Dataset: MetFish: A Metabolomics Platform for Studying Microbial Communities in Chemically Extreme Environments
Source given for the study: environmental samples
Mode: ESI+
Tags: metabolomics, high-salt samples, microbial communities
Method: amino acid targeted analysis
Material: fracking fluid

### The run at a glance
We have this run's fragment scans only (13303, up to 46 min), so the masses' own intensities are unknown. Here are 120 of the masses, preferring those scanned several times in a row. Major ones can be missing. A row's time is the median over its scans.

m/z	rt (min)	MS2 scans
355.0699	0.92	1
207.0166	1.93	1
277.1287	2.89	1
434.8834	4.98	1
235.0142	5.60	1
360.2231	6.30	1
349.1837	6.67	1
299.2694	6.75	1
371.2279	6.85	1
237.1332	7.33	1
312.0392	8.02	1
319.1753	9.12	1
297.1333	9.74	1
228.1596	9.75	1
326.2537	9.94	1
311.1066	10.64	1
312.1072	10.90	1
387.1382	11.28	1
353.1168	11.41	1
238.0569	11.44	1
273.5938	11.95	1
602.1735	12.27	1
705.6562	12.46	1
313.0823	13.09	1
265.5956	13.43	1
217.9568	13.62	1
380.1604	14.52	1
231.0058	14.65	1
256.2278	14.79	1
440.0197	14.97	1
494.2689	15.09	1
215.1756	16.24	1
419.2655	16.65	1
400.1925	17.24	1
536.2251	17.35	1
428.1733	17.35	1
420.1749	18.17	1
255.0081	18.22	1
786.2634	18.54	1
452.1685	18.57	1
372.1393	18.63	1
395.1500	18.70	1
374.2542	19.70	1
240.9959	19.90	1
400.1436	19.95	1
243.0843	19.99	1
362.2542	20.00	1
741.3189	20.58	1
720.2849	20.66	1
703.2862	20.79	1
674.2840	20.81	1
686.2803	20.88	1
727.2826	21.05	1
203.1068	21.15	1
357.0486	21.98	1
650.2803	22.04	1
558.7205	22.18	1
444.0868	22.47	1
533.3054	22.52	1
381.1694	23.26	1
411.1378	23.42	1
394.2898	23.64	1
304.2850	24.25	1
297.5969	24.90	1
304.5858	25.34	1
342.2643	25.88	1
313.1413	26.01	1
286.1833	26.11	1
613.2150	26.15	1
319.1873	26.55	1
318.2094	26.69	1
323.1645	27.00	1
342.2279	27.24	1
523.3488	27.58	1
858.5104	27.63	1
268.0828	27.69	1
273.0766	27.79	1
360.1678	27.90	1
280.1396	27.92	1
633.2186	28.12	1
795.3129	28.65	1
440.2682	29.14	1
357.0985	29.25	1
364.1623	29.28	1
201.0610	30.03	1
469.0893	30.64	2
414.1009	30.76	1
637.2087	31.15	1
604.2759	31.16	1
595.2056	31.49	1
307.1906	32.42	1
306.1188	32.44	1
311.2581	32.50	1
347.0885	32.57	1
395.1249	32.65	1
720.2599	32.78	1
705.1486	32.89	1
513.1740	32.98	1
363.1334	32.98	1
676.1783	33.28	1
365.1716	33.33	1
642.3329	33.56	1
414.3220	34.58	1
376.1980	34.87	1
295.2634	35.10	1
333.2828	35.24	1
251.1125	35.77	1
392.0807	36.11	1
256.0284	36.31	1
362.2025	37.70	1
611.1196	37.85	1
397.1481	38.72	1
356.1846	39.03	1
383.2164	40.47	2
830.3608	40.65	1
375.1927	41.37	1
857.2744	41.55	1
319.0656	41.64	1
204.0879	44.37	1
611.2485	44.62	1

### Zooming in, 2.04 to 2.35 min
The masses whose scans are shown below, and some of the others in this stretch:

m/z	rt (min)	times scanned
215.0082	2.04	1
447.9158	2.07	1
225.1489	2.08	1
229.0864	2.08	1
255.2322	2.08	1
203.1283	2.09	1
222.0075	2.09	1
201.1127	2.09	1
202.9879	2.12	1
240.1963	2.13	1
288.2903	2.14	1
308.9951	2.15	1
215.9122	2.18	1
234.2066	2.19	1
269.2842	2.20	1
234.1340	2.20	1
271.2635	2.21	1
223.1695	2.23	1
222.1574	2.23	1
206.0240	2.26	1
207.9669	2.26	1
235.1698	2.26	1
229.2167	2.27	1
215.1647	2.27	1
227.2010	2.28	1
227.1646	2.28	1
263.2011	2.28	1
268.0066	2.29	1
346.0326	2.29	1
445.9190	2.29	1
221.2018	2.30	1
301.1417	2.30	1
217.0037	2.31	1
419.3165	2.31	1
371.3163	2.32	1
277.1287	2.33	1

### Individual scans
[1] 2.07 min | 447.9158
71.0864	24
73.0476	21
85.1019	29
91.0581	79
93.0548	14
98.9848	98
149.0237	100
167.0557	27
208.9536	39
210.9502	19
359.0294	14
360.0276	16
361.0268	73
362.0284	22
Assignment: By mass alone: 93.0548 C3H9O3+, 85.1019 C6H13+, 71.0864 C5H11+.

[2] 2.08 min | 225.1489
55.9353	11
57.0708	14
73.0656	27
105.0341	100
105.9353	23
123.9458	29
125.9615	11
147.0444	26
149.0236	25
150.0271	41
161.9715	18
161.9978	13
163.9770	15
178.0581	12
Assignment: Likely formula C13H20O3 ([M+H]+, ion C13H21O3+). Some main peaks are unassigned, so the spectrum may be mixed.

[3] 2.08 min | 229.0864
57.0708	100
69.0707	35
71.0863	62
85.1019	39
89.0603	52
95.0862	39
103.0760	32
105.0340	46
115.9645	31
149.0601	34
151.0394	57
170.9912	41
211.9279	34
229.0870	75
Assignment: Likely formula C14H12O3 ([M+H]+, ion C14H13O3+).

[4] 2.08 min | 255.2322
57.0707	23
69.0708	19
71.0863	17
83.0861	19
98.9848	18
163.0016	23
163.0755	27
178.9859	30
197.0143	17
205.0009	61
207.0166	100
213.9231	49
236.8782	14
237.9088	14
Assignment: Likely formula C16H30O2 ([M+H]+, ion C16H31O2+). Some main peaks are unassigned, so the spectrum may be mixed.

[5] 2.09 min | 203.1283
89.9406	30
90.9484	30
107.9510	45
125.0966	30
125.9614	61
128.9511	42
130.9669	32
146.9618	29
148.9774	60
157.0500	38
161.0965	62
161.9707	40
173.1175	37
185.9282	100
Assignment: Mass differences fit CH2O to 173.1175. By mass alone: 125.0966 C8H13O+.

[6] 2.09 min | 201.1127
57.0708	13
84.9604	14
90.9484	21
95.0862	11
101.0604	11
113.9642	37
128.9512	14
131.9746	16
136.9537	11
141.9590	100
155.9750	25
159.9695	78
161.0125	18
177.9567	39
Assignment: Best ion formula, uncertain: C10H17O4+. Some main peaks are unassigned, so the spectrum may be mixed.

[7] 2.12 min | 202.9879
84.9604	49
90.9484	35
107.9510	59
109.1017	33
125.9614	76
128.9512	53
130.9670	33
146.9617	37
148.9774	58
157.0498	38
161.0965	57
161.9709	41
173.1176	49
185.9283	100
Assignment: Likely inorganic or metal-containing ion. (p = 0.80)

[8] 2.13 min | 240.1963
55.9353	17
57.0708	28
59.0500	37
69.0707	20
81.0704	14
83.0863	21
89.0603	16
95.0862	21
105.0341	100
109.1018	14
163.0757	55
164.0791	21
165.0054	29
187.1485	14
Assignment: Likely formula C14H22O2 ([M+NH4]+, ion C14H26NO2+). (p = 0.94).
Peaks: 57.0708 = C4H9+ (loss of C10H17NO2); 59.0500 = C3H7O+ (loss of C11H19NO); 69.0707 = C5H9+ (loss of C9H17NO2); 81.0704 = C6H9+ (loss of C8H17NO2); 83.0863 = C6H11+ (loss of C8H15NO2); 95.0862 = C7H11+ (loss of C7H15NO2); 105.0341 = C7H5O+; 109.1018 = C8H13+ (loss of C6H13NO2); 187.1485 = C14H19+ (loss of 2 H2O + NH3)

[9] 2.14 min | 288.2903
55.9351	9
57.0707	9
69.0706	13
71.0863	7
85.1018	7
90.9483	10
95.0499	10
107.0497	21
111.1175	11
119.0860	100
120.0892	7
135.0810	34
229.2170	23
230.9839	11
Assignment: Likely formula C17H34O2 ([M+NH4]+, ion C17H38NO2+).

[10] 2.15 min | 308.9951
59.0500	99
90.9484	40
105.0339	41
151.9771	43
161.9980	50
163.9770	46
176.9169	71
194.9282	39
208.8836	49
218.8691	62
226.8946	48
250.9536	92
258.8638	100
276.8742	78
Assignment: Likely inorganic or metal-containing ion. (p = 0.80)

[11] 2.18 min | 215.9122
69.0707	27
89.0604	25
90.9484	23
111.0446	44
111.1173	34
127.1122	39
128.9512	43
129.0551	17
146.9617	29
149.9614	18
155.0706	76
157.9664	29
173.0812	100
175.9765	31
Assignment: Unassigned.

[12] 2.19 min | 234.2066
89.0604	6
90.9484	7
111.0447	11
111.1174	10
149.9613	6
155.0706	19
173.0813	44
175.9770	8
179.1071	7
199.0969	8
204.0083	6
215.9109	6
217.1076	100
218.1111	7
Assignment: Best ion formula, uncertain: C12H28NO3+. Some main peaks are unassigned, so the spectrum may be mixed.

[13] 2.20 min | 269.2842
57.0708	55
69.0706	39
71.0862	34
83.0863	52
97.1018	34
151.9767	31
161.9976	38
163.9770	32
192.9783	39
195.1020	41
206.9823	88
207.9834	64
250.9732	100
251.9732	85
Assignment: Likely formula C18H36O ([M+H]+, ion C18H37O+). Some main peaks are unassigned, so the spectrum may be mixed.

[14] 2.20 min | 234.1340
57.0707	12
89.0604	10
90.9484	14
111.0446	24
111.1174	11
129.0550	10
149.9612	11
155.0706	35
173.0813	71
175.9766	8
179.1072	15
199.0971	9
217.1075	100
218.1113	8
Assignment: Composition C10H20NO5+; not identified further. (p = 1.00).
Peaks: 57.0707 = C4H9+ (loss of C6H11NO5); 89.0604 = C4H9O2+ (loss of C6H11NO3); 111.0446 = C6H7O2+; 111.1174 = C8H15+ (loss of C2H5NO5); 129.0550 = C6H9O3+ (loss of C4H11NO2); 155.0706 = C8H11O3+; 173.0813 = C8H13O4+ (loss of C2H7NO); 199.0971 = C10H15O4+ (loss of H2O + NH3); 217.1075 = C10H17O5+ (loss of NH3)

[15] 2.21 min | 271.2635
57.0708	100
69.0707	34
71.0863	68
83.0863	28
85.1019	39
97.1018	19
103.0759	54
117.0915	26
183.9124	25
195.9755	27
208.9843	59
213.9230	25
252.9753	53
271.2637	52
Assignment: Likely formula C17H34O2 ([M+H]+, ion C17H35O2+). (p = 0.92). Class: Fatty Acyls.
Peaks: 57.0708 = C4H9+; 69.0707 = C5H9+; 71.0863 = C5H11+; 83.0863 = C6H11+ (loss of C11H24O2); 85.1019 = C6H13+ (loss of C11H22O2); 97.1018 = C7H13+ (loss of C10H22O2); 103.0759 = C5H11O2+ (loss of C12H24); 117.0915 = C6H13O2+ (loss of C11H22); 271.2637 = C17H35O2+ (precursor)
Ranked candidates for C17H34O2 [M+H]+: Methyl hexadecanoate, CCCCCCCCCCCCCCCC(=O)OC, p=36%; none of these, p=64%

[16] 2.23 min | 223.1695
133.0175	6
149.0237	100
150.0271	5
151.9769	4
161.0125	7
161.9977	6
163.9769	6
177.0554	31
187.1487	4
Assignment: Likely formula C14H22O2 ([M+H]+, ion C14H23O2+). Some main peaks are unassigned, so the spectrum may be mixed.

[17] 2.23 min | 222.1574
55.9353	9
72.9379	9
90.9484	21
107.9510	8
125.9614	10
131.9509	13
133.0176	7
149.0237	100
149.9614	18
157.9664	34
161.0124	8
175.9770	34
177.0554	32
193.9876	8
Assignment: Composition C14H21O2+; not identified further. The selected precursor is its M+1 isotope peak.

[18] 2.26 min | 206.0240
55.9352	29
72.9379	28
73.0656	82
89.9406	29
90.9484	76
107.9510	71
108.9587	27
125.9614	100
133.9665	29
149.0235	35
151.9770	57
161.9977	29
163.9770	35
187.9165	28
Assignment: Likely inorganic or metal-containing ion. (p = 0.80)

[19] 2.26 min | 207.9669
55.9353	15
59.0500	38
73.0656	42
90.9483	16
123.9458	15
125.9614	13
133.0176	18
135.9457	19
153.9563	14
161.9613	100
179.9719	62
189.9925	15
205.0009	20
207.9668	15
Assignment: Likely inorganic or metal-containing ion. (p = 0.80)

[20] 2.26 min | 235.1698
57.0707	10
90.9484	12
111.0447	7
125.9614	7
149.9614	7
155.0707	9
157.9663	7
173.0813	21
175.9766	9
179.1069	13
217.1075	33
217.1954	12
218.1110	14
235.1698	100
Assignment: Best ion formula, uncertain: C15H23O2+.

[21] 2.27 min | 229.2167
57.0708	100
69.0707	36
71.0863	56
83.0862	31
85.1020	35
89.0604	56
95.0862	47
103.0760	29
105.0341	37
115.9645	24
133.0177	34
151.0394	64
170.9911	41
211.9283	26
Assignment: Likely formula C14H28O2 ([M+H]+, ion C14H29O2+). (p = 0.99).
Peaks: 57.0708 = C4H9+ (loss of C10H20O2); 69.0707 = C5H9+ (loss of C9H20O2); 71.0863 = C5H11+ (loss of C9H18O2); 83.0862 = C6H11+ (loss of C8H18O2); 85.1020 = C6H13+ (loss of C8H16O2); 95.0862 = C7H11+; 103.0760 = C5H11O2+ (loss of C9H18)

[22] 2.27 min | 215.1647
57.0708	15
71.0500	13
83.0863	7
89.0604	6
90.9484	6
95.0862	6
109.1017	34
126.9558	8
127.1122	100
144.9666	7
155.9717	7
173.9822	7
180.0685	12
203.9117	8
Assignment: Likely formula C12H22O3 ([M+H]+, ion C12H23O3+). (p = 0.97).
Peaks: 57.0708 = C4H9+ (loss of C8H14O3); 71.0500 = C4H7O+ (loss of C8H16O2); 83.0863 = C6H11+ (loss of C6H12O3); 95.0862 = C7H11+ (loss of C5H12O3); 109.1017 = C8H13+ (loss of C4H10O3); 127.1122 = C8H15O+ (loss of C4H8O2)

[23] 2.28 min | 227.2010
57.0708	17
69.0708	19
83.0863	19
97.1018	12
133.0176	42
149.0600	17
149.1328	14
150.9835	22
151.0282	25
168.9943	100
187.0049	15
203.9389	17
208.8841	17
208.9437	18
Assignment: Likely formula C14H26O2 ([M+H]+, ion C14H27O2+). Some main peaks are unassigned, so the spectrum may be mixed.

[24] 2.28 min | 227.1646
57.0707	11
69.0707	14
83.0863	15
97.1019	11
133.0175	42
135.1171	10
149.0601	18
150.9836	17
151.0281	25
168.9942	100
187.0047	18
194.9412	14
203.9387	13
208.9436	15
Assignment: Likely formula C13H22O3 ([M+H]+, ion C13H23O3+). Some main peaks are unassigned, so the spectrum may be mixed.

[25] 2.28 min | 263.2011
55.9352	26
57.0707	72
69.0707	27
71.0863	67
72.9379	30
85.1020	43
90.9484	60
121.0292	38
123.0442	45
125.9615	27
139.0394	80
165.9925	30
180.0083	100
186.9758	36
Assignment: Best ion formula, uncertain: C17H27O2+. Some main peaks are unassigned, so the spectrum may be mixed.

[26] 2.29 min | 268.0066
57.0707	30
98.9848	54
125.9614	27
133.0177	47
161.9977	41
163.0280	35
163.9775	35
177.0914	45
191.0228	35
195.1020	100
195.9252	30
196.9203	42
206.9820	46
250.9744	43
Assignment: By mass alone: 57.0707 C4H9+.

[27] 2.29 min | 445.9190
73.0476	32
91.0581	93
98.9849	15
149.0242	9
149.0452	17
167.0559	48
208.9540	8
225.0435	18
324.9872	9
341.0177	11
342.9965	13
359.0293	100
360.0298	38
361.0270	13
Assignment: Likely siloxane background ion. (p = 0.95)

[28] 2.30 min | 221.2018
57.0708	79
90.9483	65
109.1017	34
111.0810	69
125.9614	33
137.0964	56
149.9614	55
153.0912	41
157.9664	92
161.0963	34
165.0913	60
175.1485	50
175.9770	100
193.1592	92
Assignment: Best ion formula, uncertain: C14H25N2+. Some main peaks are unassigned, so the spectrum may be mixed.

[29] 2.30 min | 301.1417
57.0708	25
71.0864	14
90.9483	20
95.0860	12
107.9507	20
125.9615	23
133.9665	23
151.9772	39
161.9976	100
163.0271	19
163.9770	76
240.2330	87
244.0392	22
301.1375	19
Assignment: Composition C16H22NaO4+; not identified further. This ion alone may not settle the call. Some main peaks are unassigned, so the spectrum may be mixed.

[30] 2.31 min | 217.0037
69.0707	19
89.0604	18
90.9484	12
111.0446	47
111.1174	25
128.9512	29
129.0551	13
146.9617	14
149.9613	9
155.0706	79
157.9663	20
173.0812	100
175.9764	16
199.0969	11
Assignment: Likely inorganic or metal-containing ion. (p = 0.80)

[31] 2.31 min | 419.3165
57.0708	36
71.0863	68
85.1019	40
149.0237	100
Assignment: Likely formula C26H42O4 ([M+H]+, ion C26H43O4+). (p = 0.99).
Peaks: 57.0708 = C4H9+; 71.0863 = C5H11+; 85.1019 = C6H13+; 149.0237 = C8H5O3+

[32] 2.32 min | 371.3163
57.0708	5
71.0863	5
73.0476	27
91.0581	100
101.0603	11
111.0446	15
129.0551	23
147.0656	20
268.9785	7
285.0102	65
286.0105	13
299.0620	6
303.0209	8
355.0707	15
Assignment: Composition C22H43O4+; not identified further. Some main peaks are unassigned, so the spectrum may be mixed.

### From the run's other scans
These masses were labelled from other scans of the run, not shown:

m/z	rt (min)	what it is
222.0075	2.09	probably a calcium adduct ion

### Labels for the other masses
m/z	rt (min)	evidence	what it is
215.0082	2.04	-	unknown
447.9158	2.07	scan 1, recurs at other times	unknown (perhaps background, or a peak's tail)
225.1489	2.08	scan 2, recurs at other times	probably C13H20O3 [M+H]+ (the spectrum may be mixed) (perhaps background, or a peak's tail)
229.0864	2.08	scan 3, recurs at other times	probably C14H12O3 [M+H]+ (perhaps background, or a peak's tail)
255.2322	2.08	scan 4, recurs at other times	probably C16H30O2 [M+H]+ (the spectrum may be mixed) (perhaps background, or a peak's tail)
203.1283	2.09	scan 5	unknown
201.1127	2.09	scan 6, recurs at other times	tentatively C10H17O4+ (the spectrum may be mixed) (perhaps background, or a peak's tail)
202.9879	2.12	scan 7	probably an inorganic or metal-containing ion
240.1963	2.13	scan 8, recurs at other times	probably C14H22O2 [M+NH4]+ (perhaps background, or a peak's tail)
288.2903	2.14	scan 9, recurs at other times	probably C17H34O2 [M+NH4]+ (perhaps background, or a peak's tail)
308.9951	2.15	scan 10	probably an inorganic or metal-containing ion
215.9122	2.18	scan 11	unknown
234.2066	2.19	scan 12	tentatively C12H28NO3+ (the spectrum may be mixed)
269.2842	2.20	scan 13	probably C18H36O [M+H]+ (the spectrum may be mixed)
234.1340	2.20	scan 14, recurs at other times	C10H20NO5+ (perhaps background, or a peak's tail)
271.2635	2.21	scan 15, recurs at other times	probably C17H34O2 [M+H]+ (perhaps background, or a peak's tail)
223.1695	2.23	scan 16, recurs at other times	probably C14H22O2 [M+H]+ (the spectrum may be mixed) (perhaps background, or a peak's tail)
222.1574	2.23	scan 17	perhaps an isotope peak of C14H21O2+
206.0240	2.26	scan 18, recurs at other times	probably an inorganic or metal-containing ion (perhaps background, or a peak's tail)
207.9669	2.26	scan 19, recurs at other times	probably an inorganic or metal-containing ion (perhaps background, or a peak's tail)
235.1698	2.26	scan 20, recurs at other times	tentatively C15H23O2+ (perhaps background, or a peak's tail)
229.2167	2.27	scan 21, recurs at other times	probably C14H28O2 [M+H]+ (perhaps background, or a peak's tail)
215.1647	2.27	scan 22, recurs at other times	probably C12H22O3 [M+H]+ (perhaps background, or a peak's tail)
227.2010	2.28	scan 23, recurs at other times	probably C14H26O2 [M+H]+ (the spectrum may be mixed) (perhaps background, or a peak's tail)
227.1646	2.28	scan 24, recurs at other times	probably C13H22O3 [M+H]+ (the spectrum may be mixed) (perhaps background, or a peak's tail)
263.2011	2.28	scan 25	tentatively C17H27O2+ (the spectrum may be mixed)
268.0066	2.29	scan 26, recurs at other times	unknown (perhaps background, or a peak's tail)
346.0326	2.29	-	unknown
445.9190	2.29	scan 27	probably a siloxane background ion
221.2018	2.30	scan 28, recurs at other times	tentatively C14H25N2+ (the spectrum may be mixed) (perhaps background, or a peak's tail)
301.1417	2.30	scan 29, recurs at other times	probably C16H22NaO4+ (the spectrum may be mixed) (perhaps background, or a peak's tail)
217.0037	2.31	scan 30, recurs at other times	probably an inorganic or metal-containing ion (perhaps background, or a peak's tail)
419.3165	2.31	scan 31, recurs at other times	probably C26H42O4 [M+H]+ (perhaps background, or a peak's tail)
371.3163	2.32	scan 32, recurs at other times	probably C22H43O4+ (the spectrum may be mixed) (perhaps background, or a peak's tail)
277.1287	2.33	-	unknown